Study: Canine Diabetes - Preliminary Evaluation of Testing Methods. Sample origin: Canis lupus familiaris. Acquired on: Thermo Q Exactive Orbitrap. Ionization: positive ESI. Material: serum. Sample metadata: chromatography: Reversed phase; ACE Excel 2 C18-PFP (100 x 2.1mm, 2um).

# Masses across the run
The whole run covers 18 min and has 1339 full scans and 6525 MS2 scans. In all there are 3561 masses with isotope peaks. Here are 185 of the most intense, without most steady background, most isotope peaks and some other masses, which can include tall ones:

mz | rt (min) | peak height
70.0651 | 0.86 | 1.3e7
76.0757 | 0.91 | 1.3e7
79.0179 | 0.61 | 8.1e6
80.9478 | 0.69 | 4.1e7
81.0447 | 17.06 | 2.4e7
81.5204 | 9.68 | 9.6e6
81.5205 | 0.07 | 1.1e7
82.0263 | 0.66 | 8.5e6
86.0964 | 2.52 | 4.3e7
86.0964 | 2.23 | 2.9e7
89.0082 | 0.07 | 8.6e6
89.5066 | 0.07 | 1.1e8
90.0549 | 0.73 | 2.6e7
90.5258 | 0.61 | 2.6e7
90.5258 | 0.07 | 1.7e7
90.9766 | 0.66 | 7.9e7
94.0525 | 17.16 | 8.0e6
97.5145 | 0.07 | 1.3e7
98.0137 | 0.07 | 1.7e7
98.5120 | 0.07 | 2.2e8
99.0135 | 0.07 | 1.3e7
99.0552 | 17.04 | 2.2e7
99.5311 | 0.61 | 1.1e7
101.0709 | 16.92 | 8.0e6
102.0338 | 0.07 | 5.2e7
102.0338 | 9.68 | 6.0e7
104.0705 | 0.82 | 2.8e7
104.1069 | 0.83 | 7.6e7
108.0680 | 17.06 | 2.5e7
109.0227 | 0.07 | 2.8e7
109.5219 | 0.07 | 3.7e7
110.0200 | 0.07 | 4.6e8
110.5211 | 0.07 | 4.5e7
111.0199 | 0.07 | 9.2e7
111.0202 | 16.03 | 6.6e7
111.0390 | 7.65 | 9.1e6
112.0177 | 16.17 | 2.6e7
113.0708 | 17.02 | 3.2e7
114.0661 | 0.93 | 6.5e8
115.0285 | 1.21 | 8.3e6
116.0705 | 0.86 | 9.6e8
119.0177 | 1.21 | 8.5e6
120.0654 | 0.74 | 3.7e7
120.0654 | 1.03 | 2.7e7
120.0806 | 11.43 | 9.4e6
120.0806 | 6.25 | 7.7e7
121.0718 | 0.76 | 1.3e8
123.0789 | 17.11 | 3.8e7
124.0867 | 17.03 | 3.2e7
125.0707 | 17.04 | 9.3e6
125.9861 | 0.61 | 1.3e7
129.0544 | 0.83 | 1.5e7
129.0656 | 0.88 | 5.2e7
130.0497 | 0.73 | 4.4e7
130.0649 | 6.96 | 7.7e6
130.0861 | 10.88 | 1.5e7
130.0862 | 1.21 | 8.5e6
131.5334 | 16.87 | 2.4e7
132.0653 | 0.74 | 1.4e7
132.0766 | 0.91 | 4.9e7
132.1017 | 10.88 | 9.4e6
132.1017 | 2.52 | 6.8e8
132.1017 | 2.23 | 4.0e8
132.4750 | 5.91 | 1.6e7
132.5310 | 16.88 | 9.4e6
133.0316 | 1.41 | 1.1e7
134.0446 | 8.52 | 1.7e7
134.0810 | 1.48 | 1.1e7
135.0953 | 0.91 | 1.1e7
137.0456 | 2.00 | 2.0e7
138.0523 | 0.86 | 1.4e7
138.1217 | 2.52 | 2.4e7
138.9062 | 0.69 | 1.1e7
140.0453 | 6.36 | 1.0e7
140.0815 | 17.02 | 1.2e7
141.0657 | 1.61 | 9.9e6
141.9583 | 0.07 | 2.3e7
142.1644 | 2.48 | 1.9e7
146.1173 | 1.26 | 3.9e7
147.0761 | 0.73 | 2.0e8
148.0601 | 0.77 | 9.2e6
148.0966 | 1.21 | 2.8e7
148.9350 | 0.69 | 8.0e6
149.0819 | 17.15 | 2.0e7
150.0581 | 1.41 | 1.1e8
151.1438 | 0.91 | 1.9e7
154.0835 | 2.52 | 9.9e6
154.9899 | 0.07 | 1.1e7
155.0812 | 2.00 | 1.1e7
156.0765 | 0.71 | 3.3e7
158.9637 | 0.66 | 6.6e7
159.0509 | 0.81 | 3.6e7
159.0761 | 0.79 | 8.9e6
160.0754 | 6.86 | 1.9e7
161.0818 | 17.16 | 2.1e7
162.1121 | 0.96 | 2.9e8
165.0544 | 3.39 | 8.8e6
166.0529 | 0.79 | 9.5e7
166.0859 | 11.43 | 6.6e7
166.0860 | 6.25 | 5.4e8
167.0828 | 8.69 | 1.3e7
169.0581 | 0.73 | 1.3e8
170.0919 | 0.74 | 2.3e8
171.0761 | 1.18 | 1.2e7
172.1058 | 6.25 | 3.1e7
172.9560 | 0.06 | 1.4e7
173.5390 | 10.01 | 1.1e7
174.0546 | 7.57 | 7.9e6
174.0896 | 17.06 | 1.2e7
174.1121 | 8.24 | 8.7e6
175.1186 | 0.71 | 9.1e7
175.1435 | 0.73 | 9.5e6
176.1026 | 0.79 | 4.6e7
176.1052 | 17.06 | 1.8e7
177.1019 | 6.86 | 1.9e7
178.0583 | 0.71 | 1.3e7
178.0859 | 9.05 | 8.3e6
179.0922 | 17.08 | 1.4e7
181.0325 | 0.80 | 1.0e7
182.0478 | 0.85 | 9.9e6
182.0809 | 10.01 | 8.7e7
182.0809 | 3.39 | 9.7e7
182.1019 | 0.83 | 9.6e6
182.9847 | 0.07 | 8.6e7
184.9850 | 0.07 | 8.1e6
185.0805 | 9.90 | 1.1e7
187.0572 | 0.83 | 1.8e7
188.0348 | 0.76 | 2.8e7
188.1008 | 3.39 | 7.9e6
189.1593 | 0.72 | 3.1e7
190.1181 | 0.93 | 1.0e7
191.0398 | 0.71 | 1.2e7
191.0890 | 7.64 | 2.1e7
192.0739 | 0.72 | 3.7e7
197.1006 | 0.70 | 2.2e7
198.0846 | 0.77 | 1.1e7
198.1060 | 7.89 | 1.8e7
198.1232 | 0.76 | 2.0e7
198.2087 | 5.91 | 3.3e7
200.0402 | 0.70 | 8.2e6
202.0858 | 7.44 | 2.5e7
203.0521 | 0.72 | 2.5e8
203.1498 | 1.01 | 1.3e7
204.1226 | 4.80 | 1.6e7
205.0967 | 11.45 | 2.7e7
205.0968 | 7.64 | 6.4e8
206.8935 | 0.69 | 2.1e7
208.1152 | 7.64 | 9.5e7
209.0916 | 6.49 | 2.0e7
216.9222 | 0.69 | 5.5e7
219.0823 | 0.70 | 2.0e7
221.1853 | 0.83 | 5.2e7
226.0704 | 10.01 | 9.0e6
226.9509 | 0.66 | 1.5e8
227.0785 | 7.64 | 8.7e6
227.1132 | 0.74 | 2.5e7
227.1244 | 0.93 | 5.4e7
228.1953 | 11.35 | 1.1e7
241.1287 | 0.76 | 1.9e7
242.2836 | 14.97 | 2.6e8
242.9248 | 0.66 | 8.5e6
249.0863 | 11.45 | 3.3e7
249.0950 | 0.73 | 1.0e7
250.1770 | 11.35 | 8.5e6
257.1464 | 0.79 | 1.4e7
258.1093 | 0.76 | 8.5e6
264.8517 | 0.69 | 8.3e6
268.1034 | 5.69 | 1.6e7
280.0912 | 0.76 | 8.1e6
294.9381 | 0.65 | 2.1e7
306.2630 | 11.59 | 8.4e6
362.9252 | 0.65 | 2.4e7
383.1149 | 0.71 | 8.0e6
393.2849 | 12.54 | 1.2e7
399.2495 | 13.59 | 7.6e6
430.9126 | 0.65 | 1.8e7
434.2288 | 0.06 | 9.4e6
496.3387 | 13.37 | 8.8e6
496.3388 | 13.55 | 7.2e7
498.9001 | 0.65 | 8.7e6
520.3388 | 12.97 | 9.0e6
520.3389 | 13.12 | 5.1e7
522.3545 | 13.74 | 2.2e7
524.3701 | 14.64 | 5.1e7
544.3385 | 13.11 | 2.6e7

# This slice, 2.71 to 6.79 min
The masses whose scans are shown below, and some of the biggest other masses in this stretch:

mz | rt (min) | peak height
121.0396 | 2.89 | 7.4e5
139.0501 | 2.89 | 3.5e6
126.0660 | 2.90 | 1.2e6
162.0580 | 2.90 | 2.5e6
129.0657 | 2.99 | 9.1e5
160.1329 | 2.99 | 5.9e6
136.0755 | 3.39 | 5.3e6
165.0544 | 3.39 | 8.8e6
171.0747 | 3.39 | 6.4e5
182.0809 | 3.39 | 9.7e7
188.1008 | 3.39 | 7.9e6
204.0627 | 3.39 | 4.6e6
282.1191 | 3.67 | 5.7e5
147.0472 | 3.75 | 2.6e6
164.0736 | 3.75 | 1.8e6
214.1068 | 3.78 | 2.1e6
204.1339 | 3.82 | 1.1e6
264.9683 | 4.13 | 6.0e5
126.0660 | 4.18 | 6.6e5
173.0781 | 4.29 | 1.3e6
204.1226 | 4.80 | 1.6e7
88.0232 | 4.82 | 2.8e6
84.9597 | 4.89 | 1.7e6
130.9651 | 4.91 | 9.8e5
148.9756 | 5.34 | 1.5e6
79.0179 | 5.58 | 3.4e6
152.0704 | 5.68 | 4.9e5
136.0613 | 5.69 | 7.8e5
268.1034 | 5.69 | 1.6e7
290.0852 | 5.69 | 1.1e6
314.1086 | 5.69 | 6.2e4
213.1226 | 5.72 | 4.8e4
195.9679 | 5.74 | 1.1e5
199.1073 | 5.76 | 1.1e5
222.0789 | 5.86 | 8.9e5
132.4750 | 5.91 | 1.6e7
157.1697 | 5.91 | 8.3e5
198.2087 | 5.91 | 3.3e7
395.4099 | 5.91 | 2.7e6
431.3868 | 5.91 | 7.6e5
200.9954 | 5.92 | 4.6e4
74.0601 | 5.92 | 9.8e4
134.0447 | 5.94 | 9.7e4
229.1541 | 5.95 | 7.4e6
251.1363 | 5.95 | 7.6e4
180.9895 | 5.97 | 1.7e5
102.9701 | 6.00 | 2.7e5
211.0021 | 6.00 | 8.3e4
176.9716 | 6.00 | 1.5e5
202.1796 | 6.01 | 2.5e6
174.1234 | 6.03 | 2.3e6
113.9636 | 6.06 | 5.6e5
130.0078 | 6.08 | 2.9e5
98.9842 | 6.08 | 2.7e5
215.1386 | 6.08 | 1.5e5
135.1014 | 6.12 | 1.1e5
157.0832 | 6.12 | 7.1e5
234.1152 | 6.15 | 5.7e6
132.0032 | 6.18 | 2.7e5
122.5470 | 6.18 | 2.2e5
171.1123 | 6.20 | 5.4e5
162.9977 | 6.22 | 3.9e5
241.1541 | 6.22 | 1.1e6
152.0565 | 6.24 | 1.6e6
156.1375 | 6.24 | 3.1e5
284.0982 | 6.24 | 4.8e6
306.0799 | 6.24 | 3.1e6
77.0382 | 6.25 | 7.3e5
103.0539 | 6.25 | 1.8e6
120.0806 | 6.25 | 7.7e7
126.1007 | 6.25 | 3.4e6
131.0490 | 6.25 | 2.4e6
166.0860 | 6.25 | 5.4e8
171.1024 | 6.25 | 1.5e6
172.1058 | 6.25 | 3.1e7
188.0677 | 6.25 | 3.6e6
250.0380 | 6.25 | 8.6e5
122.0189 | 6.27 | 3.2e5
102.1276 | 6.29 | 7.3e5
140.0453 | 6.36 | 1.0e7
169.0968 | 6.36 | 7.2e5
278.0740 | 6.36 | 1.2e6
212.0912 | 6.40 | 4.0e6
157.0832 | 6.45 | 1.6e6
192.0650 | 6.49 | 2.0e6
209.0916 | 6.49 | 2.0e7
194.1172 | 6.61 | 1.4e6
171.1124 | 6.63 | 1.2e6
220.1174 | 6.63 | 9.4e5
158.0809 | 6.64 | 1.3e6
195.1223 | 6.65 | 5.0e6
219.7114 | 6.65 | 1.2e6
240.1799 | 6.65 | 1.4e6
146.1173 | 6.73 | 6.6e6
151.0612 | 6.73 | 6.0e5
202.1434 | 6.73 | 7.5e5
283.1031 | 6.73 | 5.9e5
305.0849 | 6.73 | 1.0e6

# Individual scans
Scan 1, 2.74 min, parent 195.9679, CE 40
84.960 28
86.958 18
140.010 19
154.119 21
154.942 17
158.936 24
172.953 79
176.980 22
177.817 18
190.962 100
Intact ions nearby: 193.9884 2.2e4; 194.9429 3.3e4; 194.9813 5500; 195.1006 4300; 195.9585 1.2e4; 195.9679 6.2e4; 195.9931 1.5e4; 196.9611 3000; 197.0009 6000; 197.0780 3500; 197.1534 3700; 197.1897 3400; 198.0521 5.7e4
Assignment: Reads as inorganic or metal-containing ion. Confidence 0.80.

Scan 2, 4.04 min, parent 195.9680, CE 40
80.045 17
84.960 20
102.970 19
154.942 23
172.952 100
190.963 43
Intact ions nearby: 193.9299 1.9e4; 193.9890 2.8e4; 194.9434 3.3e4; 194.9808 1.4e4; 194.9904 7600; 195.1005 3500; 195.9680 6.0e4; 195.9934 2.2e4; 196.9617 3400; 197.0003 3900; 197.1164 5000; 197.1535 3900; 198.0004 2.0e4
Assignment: Reads as inorganic or metal-containing ion. Confidence 0.80.

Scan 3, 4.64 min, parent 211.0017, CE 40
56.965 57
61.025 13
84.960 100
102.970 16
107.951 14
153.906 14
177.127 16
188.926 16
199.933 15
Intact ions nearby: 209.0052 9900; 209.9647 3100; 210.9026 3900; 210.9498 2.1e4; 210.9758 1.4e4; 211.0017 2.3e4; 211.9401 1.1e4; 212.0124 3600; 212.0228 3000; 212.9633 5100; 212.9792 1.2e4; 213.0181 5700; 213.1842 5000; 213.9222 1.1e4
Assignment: Reads as inorganic or metal-containing ion. Confidence 0.80. The spectrum may be mixed.

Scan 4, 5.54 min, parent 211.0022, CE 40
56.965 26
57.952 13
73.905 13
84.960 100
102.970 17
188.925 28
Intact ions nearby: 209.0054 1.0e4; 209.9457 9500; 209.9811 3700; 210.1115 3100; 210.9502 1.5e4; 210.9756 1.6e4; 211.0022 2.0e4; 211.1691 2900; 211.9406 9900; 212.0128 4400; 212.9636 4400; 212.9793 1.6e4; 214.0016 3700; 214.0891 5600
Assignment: Reads as inorganic or metal-containing ion. Confidence 0.80. The spectrum may be mixed.

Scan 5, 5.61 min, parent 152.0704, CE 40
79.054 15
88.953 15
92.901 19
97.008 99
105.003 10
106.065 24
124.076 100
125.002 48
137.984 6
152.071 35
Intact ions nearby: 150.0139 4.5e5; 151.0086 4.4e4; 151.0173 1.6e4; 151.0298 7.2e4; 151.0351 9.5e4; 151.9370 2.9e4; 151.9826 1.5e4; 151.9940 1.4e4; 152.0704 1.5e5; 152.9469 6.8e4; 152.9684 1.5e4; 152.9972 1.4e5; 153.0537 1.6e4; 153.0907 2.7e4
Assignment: The ion is C8H10NO2+. Much of the strong signal is not assigned to this ion.

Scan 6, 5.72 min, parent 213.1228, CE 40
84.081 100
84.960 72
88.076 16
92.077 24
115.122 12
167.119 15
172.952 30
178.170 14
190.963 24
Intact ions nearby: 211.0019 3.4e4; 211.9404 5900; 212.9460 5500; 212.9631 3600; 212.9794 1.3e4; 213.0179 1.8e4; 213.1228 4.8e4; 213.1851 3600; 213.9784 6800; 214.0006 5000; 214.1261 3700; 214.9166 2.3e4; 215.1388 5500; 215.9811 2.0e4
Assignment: Ion formula probably C10H17N2O3+. The call may need more than this one scan. Much of the strong signal is not assigned to this ion.

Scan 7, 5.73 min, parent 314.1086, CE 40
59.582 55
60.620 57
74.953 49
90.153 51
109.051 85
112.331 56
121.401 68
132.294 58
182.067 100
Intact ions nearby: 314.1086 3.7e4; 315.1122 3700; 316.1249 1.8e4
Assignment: The ion is C11H16N5O6+. This scan alone may not settle the call. Much of the strong signal is not assigned to this ion.

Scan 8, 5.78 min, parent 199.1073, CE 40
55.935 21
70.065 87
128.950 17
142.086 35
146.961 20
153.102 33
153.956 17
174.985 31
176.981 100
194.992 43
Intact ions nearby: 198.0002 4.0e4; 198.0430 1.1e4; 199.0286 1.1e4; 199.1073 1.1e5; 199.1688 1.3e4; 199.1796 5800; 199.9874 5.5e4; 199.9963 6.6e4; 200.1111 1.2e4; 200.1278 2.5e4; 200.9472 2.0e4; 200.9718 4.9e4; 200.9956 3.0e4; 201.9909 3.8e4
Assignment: The ion is C9H15N2O3+. Much of the strong signal is not assigned to this ion.

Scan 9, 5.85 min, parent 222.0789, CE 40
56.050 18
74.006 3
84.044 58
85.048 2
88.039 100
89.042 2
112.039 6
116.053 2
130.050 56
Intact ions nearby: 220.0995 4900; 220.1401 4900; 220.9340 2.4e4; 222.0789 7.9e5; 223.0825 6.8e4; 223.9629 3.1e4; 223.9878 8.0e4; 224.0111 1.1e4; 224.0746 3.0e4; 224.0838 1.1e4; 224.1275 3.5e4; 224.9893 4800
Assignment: Likely formula C8H15NO4S ([M+H]+, ion C8H16NO4S+). Confidence 0.97. Likely class: Carboxylic acids and derivatives.
Peaks: m/z 130.050 C5H8NO3+ | m/z 112.039 C5H6NO2+ | m/z 88.039 C3H6NO2+ | m/z 84.044 C4H6NO+ | m/z 56.050 C3H6N+

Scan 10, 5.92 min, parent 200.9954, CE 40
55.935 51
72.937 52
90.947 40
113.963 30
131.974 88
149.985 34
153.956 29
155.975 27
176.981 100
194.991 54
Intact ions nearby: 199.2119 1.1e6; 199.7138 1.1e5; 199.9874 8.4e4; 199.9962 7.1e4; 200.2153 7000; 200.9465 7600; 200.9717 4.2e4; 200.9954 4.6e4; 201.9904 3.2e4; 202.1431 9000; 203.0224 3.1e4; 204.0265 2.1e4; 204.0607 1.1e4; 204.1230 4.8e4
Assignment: Reads as inorganic or metal-containing ion. Confidence 0.65. The spectrum may be mixed.

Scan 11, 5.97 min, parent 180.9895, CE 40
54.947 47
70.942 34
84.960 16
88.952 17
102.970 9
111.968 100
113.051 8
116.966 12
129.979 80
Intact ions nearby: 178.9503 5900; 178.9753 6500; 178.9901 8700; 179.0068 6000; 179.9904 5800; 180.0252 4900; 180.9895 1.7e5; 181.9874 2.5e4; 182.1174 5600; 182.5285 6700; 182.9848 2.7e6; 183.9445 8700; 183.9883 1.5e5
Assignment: Reads as inorganic or metal-containing ion. Confidence 0.80.

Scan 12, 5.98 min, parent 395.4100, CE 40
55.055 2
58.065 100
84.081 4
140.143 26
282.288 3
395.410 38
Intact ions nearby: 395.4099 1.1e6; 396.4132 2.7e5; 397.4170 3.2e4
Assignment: [M+H]+ of HALS: 61260-55-7 (C24H50N4); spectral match. CC1(C)CC(NCCCCCCNC2CC(C)(C)NC(C)(C)C2)CC(C)(C)N1. Class: Organoheterocyclic compounds.
Peaks: m/z 395.410 C24H51N4+ (precursor) | m/z 140.143 C9H18N+ from *C1CC(C)(C)NC(C)(C)C1 | m/z 84.081 C5H10N+ tetrahydropyridinium (piperidine type) | m/z 58.065 C3H8N+ | m/z 55.055 C4H7+

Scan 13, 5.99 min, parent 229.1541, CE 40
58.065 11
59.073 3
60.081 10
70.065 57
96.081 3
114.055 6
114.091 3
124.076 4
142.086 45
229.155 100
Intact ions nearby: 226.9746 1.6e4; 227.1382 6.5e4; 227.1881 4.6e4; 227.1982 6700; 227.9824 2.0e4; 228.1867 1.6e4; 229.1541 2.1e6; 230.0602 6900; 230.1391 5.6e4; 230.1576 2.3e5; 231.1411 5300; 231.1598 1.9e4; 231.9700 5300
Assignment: [M]+ of C11H21N2O3; best candidate, uncertain: Tmap, CC(C(=O)N1CCCC1C(=O)[O-])[N+](C)(C)C. Confidence 0.70. Likely class: Carboxylic acids and derivatives.
Peaks: m/z 229.155 C11H21N2O3+ (precursor) | m/z 142.086 C7H12NO2+ | m/z 124.076 C7H10NO+ | m/z 114.091 C6H12NO+ | m/z 114.055 C5H8NO2+ | m/z 96.081 C6H10N+ | m/z 70.065 C4H8N+ | m/z 60.081 C3H10N+ | m/z 58.065 C3H8N+
Structure candidates for C11H20N2O3 [M]+, most likely first: Tmap, CC(C(=O)N1CCCC1C(=O)[O-])[N+](C)(C)C: 70% | none of these: 30%

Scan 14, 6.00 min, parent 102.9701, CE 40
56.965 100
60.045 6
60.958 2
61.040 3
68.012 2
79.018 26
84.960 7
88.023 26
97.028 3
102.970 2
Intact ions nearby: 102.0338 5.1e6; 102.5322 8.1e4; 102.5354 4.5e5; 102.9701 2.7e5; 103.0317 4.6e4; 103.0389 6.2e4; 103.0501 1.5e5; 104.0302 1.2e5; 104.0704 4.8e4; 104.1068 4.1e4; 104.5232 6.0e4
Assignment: Mass differences fit CH2O2 to 56.965. The spectrum may be mixed.

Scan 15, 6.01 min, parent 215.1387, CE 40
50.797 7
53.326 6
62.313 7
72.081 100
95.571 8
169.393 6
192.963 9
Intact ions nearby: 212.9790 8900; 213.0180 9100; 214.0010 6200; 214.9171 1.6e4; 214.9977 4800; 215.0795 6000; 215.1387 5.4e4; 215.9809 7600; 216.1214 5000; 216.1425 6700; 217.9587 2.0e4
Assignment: Ion formula probably C10H19N2O3+. This scan alone may not settle the call. Confidence 0.78.
Peaks: m/z 72.081 C4H10N+

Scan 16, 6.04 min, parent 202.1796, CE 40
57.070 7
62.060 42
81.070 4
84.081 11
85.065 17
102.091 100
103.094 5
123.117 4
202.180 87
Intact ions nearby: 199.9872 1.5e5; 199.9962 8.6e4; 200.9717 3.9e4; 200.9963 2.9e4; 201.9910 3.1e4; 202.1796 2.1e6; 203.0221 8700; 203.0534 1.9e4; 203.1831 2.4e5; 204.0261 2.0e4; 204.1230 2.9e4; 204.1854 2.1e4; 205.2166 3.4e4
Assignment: [M+H]+, C11H23NO2, CC1(C)CC(O)CC(C)(C)N1CCO, 4-Hydroxy-1-(2-hydroxyethyl)-2,2,6,6-tetramethylpiperidine [level 2].
Peaks: m/z 202.180 C11H24NO2+ (precursor) | m/z 123.117 C9H15+ | m/z 102.091 C5H12NO+ | m/z 85.065 C5H9O+ | m/z 84.081 C5H10N+ tetrahydropyridinium (piperidine type) | m/z 81.070 C6H9+ | m/z 62.060 C2H8NO+ | m/z 57.070 C4H9+

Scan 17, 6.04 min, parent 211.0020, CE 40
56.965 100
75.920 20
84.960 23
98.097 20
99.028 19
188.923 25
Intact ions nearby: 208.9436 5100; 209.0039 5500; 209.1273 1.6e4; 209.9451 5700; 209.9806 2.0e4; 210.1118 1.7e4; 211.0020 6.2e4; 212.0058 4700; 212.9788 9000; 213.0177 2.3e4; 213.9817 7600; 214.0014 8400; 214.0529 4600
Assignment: Reads as inorganic or metal-containing ion. Confidence 0.80.

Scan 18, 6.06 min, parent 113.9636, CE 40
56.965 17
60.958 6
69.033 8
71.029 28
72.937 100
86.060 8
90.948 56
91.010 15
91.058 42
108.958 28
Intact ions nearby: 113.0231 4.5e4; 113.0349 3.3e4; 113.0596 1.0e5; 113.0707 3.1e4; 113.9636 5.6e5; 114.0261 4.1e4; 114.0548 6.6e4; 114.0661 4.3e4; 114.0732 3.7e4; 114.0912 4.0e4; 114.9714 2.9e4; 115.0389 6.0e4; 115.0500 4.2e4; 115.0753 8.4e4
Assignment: Reads as iron adduct ion (FeC2H4NO+). Confidence 0.97.

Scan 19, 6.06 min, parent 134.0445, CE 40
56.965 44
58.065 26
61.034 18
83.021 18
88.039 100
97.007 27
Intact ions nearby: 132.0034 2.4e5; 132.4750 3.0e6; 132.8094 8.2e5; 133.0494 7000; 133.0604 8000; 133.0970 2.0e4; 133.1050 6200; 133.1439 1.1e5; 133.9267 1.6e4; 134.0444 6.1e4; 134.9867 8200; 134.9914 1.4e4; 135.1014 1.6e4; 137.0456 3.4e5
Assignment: [M+H]+ of C4H7NO4; best candidate, uncertain: Aspartic acid, NC(CC(=O)O)C(=O)O. Confidence 0.53. Likely class: Carboxylic acids and derivatives.
Peaks: m/z 88.039 C3H6NO2+
Structure candidates for C4H7NO4 [M+H]+, most likely first: Aspartic acid, NC(CC(=O)O)C(=O)O: 53% | Iminodiacetic acid, O=C(O)CNCC(=O)O: 11% | none of these: 36%

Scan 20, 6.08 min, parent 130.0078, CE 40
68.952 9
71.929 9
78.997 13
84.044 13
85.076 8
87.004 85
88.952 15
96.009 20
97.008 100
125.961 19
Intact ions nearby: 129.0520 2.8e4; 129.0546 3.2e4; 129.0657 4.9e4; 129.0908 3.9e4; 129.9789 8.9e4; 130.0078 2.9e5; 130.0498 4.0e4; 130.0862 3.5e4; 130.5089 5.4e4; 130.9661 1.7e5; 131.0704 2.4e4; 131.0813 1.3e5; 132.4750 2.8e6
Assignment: Unassigned.

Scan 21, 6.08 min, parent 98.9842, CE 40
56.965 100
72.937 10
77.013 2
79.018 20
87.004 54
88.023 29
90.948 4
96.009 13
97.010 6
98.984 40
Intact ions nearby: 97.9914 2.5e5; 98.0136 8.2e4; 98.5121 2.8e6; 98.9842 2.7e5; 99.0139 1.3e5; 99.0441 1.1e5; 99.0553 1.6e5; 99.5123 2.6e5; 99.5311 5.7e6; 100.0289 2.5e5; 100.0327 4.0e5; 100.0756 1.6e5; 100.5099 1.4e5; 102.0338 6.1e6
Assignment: Ion formula probably C2H4KO2+. Much of the strong signal is not assigned to this ion. The spectrum may be mixed.

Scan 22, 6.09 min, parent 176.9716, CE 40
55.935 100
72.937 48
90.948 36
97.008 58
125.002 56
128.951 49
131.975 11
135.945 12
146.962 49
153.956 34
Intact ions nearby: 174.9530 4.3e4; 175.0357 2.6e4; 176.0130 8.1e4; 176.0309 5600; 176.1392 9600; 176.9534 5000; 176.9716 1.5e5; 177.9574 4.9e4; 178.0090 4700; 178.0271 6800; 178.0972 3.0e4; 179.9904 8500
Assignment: Reads as inorganic or metal-containing ion. Confidence 0.80.

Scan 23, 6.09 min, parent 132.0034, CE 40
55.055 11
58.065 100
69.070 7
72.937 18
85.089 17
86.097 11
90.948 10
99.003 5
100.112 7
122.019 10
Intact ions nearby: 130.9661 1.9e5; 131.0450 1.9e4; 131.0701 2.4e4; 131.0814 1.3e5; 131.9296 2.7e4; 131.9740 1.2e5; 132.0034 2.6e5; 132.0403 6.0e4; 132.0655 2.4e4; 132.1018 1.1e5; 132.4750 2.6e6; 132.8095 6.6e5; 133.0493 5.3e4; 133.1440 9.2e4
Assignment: No confident match or formula. The spectrum may be mixed.

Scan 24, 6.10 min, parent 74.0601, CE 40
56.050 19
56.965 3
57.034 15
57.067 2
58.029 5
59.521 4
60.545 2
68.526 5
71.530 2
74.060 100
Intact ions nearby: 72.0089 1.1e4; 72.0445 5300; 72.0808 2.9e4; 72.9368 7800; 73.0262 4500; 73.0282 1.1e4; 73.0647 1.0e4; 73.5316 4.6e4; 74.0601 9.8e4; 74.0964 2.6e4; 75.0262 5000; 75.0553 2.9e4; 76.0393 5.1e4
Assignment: Likely formula C3H7NO ([M+H]+, ion C3H8NO+). Confidence 0.99.
Peaks: m/z 74.060 C3H8NO+ (precursor) | m/z 58.029 C2H4NO+ | m/z 57.034 C3H5O+ | m/z 56.050 C3H6N+
Structure candidates for C3H7NO [M+H]+, most likely first: Aminoacetone, CC(=O)CN: 43% | Propanamide, CCC(N)=O: 4% | 3-Aminopropanal, NCCC=O: 3% | none of these: 50%

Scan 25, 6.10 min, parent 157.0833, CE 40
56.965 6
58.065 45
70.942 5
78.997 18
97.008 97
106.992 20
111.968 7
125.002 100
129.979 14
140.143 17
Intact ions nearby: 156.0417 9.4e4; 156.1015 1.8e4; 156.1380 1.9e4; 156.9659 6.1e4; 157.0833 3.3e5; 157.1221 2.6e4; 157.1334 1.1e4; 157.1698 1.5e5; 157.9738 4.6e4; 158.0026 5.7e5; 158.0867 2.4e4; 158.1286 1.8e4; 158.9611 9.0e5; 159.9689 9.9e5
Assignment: Ion formula probably C6H14NaO3+. Another ion of the same compound would help confirm this. Much of the strong signal is not assigned to this ion.

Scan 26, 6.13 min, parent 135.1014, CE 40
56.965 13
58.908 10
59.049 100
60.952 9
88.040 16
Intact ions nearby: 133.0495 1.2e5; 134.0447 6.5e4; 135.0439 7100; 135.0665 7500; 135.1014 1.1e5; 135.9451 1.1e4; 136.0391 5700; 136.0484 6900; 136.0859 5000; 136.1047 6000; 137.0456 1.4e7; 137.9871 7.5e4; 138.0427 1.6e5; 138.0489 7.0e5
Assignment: Ion formula probably C6H15O3+. Confidence 0.63.
Peaks: m/z 59.049 C3H7O+
Structure candidates for C6H14O3 [M+H]+, most likely first: 1,2,6-Hexanetriol, OCCCCC(O)CO: 14% | Diglyme, COCCOCCOC: 4% | poly(propylene glycol) macromolecule, CC(O)COC(C)CO: 3% | none of these: 79%

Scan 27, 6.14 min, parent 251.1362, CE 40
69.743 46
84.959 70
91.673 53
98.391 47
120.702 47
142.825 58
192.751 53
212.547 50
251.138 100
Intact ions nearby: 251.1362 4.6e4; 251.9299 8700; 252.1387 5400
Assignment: The ion is C11H20N2NaO3+. Another ion of the same compound would help confirm this. Much of the strong signal is not assigned to this ion.

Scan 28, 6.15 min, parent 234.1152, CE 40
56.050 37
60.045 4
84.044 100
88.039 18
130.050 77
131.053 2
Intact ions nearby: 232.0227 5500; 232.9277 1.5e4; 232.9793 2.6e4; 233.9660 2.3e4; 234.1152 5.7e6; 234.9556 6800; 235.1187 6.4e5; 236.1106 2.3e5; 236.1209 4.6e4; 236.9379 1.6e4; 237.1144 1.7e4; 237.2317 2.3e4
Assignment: Ion formula probably C10H20NO3S+. Confidence 0.73. Likely class: Carboxylic acids and derivatives.
Peaks: m/z 130.050 C5H8NO3+ | m/z 88.039 C3H6NO2+ | m/z 84.044 C4H6NO+ | m/z 56.050 C3H6N+
Structure candidates, most likely first: CCCC[S+](C)CC(NC(C)=O)C(=O)O as [M]+ (in silico): 13% | 2-acetamido-3-pentylsulfanylpropanoic acid, CCCCCSCC(NC(C)=O)C(=O)O as [M+H]+: 3% | none of these: 84%

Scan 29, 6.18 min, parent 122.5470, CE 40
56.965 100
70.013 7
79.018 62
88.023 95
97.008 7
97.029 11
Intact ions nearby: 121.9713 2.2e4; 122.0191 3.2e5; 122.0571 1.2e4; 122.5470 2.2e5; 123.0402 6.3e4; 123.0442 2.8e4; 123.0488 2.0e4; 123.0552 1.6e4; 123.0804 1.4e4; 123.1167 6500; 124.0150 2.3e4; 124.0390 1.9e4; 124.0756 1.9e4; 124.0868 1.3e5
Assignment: Unassigned. The spectrum may be mixed.

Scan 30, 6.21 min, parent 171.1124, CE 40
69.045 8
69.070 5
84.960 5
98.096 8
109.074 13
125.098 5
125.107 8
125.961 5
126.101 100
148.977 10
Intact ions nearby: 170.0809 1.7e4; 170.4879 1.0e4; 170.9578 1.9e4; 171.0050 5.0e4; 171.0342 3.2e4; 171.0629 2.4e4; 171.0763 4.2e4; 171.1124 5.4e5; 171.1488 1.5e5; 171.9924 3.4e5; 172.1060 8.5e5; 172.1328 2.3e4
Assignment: Ion formula probably C8H15N2O2+. This scan alone may not settle the call. Much of the strong signal is not assigned to this ion.

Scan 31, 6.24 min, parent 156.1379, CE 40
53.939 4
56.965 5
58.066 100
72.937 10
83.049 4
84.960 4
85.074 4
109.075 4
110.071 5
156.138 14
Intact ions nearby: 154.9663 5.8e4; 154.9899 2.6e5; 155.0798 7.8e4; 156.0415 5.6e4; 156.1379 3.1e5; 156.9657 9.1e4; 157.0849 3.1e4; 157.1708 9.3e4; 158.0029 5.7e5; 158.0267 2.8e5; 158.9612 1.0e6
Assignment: Likely Triacetonamine, CC1(C)CC(=O)CC(C)(C)N1 (C9H17NO, [M+H]+). Confidence 0.72.
Peaks: m/z 156.138 C9H18NO+ (precursor) | m/z 58.066 C3H8N+
Structure candidates for C9H17NO [M+H]+, most likely first: Triacetonamine, CC1(C)CC(=O)CC(C)(C)N1: 72% | none of these: 28%

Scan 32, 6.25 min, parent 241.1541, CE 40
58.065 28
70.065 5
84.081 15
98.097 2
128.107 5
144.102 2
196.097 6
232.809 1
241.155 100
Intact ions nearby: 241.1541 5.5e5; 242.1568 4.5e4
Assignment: The ion is C12H21N2O3+. Confidence 1.00. Likely class: Carboxylic acids and derivatives.
Peaks: m/z 241.155 C12H21N2O3+ (precursor) | m/z 196.097 C10H14NO3+ | m/z 144.102 C7H14NO2+ | m/z 128.107 C7H14NO+ | m/z 98.097 C6H12N+ | m/z 84.081 C5H10N+ | m/z 70.065 C4H8N+ | m/z 58.065 C3H8N+

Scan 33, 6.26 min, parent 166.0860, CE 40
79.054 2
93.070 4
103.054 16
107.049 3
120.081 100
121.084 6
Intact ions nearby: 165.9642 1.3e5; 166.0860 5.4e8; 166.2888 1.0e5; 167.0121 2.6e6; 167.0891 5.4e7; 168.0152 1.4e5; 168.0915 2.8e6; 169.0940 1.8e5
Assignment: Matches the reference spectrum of Phenylalanine. Formula C9H11NO2, ion [M+H]+, structure c1ccccc1CC(N)C(=O)O. Compound class: Organic acids and derivatives / Carboxylic acids and derivatives.
Peaks: m/z 120.081 C8H10N+ | m/z 107.049 C7H7O+ | m/z 103.054 C8H7+ | m/z 93.070 C7H9+ | m/z 79.054 C6H7+

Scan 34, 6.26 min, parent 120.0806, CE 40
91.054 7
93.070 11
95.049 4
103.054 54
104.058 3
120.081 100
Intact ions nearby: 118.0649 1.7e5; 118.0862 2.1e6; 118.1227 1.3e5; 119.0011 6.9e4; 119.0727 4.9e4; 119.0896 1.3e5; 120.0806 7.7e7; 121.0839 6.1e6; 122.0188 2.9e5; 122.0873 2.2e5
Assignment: Elutes with scan 33, whose fragments include this mass, so it may be a piece formed before the scan. Going by this scan only: The ion is C8H10N+. Possibly formed in the source. Confidence 1.00.
Peaks: m/z 120.081 C8H10N+ (precursor) | m/z 103.054 C8H7+ | m/z 93.070 C7H9+ | m/z 91.054 C7H7+

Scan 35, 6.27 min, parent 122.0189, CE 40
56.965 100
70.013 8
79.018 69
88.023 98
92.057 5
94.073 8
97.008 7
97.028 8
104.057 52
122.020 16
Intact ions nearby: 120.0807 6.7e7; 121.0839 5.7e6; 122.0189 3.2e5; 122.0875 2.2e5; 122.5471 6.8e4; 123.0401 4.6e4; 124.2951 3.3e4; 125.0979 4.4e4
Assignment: No confident match or formula.

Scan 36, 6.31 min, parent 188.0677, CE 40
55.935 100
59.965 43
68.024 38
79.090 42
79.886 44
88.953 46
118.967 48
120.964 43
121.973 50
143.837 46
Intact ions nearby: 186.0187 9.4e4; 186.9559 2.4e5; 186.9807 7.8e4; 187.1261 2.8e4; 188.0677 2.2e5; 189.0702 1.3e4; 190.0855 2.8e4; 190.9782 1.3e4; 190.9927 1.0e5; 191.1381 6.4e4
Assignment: Elutes with scan 33, and the two masses fit one molecule, C9H11NO2, as [M+H]+ there and [M+Na]+ here. So this ion is probably C9H11NNaO2+.

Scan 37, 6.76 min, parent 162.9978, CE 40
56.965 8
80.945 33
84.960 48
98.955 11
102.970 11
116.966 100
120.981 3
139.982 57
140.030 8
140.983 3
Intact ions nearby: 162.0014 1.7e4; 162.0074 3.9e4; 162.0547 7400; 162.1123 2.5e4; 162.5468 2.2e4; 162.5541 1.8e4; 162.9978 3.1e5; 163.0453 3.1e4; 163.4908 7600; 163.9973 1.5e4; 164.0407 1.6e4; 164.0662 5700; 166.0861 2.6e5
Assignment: Reads as inorganic or metal-containing ion. This scan alone may not settle the call. Confidence 0.78.

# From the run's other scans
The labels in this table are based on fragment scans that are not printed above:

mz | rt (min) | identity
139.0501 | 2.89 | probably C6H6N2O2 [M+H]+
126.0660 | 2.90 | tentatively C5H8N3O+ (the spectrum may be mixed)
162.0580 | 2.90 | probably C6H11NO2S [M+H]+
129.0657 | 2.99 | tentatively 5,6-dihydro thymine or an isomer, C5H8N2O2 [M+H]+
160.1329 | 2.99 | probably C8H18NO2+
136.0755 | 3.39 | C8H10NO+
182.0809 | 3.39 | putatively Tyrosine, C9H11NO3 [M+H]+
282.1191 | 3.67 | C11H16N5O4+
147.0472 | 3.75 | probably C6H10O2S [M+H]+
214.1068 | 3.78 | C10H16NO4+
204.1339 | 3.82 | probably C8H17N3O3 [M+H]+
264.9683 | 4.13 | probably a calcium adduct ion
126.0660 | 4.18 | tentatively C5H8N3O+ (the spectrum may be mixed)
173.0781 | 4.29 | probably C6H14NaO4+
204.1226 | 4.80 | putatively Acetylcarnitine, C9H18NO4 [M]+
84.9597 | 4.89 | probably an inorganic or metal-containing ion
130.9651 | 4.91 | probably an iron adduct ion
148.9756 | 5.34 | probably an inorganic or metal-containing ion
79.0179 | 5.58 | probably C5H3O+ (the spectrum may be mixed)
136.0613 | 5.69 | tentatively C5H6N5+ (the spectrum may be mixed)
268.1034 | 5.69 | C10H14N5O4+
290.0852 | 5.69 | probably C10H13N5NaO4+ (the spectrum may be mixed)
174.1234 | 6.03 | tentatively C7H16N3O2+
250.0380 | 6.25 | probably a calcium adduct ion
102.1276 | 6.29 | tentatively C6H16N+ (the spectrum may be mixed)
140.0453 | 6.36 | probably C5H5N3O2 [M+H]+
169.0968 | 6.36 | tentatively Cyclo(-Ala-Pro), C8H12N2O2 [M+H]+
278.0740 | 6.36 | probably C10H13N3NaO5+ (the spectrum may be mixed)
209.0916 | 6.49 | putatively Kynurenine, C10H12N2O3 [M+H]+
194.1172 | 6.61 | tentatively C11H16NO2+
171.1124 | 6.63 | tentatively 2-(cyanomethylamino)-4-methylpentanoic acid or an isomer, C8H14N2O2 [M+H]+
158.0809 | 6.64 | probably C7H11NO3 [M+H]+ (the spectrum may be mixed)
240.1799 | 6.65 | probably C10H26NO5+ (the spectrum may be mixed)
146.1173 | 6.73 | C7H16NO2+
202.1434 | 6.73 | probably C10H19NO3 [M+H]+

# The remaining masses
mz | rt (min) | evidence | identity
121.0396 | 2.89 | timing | probably [M+H-H2O]+ of the molecule that gives 139.0501 (C6H6N2O2)
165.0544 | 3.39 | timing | probably [M+H-NH3]+ of the molecule that gives 182.0809 (putatively Tyrosine)
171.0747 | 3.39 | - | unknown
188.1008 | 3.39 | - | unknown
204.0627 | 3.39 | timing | probably [M+Na]+ of the molecule that gives 182.0809 (putatively Tyrosine)
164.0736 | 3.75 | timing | probably [M+NH4]+ of the molecule that gives 147.0472 (C6H10O2S)
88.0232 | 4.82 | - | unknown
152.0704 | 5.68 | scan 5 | probably C8H10NO2+ (the spectrum may be mixed)
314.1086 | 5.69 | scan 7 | probably C11H16N5O6+ (the spectrum may be mixed)
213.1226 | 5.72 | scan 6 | tentatively C10H17N2O3+ (the spectrum may be mixed)
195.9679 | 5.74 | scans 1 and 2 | probably an inorganic or metal-containing ion
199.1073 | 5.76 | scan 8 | probably C9H15N2O3+ (the spectrum may be mixed)
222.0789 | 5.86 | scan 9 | probably C8H15NO4S [M+H]+
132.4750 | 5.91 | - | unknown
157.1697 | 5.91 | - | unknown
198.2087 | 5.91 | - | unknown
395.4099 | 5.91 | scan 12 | putatively HALS: 61260-55-7, C24H50N4 [M+H]+, usually a lab contaminant
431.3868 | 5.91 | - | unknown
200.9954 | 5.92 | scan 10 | probably an inorganic or metal-containing ion
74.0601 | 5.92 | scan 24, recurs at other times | probably C3H7NO [M+H]+ (perhaps background, or a peak's tail)
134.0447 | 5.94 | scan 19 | tentatively Aspartic acid, C4H7NO4 [M+H]+
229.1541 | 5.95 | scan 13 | tentatively Tmap, C11H21N2O3 [M]+
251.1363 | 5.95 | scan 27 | probably C11H20N2NaO3+ (the spectrum may be mixed)
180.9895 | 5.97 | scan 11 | probably an inorganic or metal-containing ion
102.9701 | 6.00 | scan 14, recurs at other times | unknown (perhaps background, or a peak's tail)
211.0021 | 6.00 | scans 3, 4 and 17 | probably an inorganic or metal-containing ion
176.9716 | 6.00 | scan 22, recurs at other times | probably an inorganic or metal-containing ion (perhaps background, or a peak's tail)
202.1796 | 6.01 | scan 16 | putatively 4-Hydroxy-1-(2-hydroxyethyl)-2,2,6,6-tetramethylpiperidine, C11H23NO2 [M+H]+, usually a lab contaminant
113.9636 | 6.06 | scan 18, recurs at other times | probably an iron adduct ion (perhaps background, or a peak's tail)
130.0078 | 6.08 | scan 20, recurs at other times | unknown (perhaps background, or a peak's tail)
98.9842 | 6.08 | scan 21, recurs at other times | tentatively C2H4KO2+ (the spectrum may be mixed) (perhaps background, or a peak's tail)
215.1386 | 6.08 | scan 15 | tentatively C10H19N2O3+
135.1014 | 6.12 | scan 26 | tentatively C6H15O3+
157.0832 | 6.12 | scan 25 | tentatively C6H14NaO3+ (the spectrum may be mixed)
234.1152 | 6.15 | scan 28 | tentatively C10H20NO3S+
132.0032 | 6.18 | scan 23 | unknown
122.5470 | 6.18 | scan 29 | unknown
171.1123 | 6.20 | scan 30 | tentatively C8H15N2O2+ (the spectrum may be mixed)
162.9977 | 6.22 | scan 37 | probably an inorganic or metal-containing ion
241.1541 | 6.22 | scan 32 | C12H21N2O3+
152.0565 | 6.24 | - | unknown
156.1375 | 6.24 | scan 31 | likely Triacetonamine, C9H17NO [M+H]+, usually a lab contaminant
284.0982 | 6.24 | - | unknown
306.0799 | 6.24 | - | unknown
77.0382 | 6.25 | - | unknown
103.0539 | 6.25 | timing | probably an in-source fragment of the molecule that gives 166.0860 (putatively Phenylalanine)
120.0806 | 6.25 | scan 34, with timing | C8H10N+, probably an in-source fragment of the molecule that gives 166.0860 (putatively Phenylalanine)
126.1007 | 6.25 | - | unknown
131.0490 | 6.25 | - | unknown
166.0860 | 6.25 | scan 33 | putatively Phenylalanine, C9H11NO2 [M+H]+
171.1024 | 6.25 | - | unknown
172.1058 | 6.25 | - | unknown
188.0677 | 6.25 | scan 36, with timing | probably [M+Na]+ of the molecule that gives 166.0860 (putatively Phenylalanine)
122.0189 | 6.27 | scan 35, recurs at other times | unknown (perhaps background, or a peak's tail)
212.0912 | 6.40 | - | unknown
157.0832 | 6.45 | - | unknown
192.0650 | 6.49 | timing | probably [M+H-NH3]+ of the molecule that gives 209.0916 (putatively Kynurenine)
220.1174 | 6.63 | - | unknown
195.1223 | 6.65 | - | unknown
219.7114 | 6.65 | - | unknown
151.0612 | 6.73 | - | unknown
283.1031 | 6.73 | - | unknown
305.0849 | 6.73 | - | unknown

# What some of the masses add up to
- At 2.89 min, 2 masses probably come from one molecule, C6H6N2O2: 139.0501 [M+H]+ and 121.0396 [M+H-H2O]+.
- At 3.39 min, 3 masses probably come from one molecule, putatively Tyrosine (C9H11NO3): 182.0809 [M+H]+, 204.0627 [M+Na]+ and 165.0544 [M+H-NH3]+.
- At 3.75 min, 2 masses probably come from one molecule, C6H10O2S: 147.0472 [M+H]+ and 164.0736 [M+NH4]+.
- At 6.25 min, 4 masses probably come from one molecule, putatively Phenylalanine (C9H11NO2): 166.0860 [M+H]+, 188.0677 [M+Na]+, 103.0539 fragment and 120.0806 fragment.
- At 6.49 min, 2 masses probably come from one molecule, putatively Kynurenine (C10H12N2O3): 209.0916 [M+H]+ and 192.0650 [M+H-NH3]+.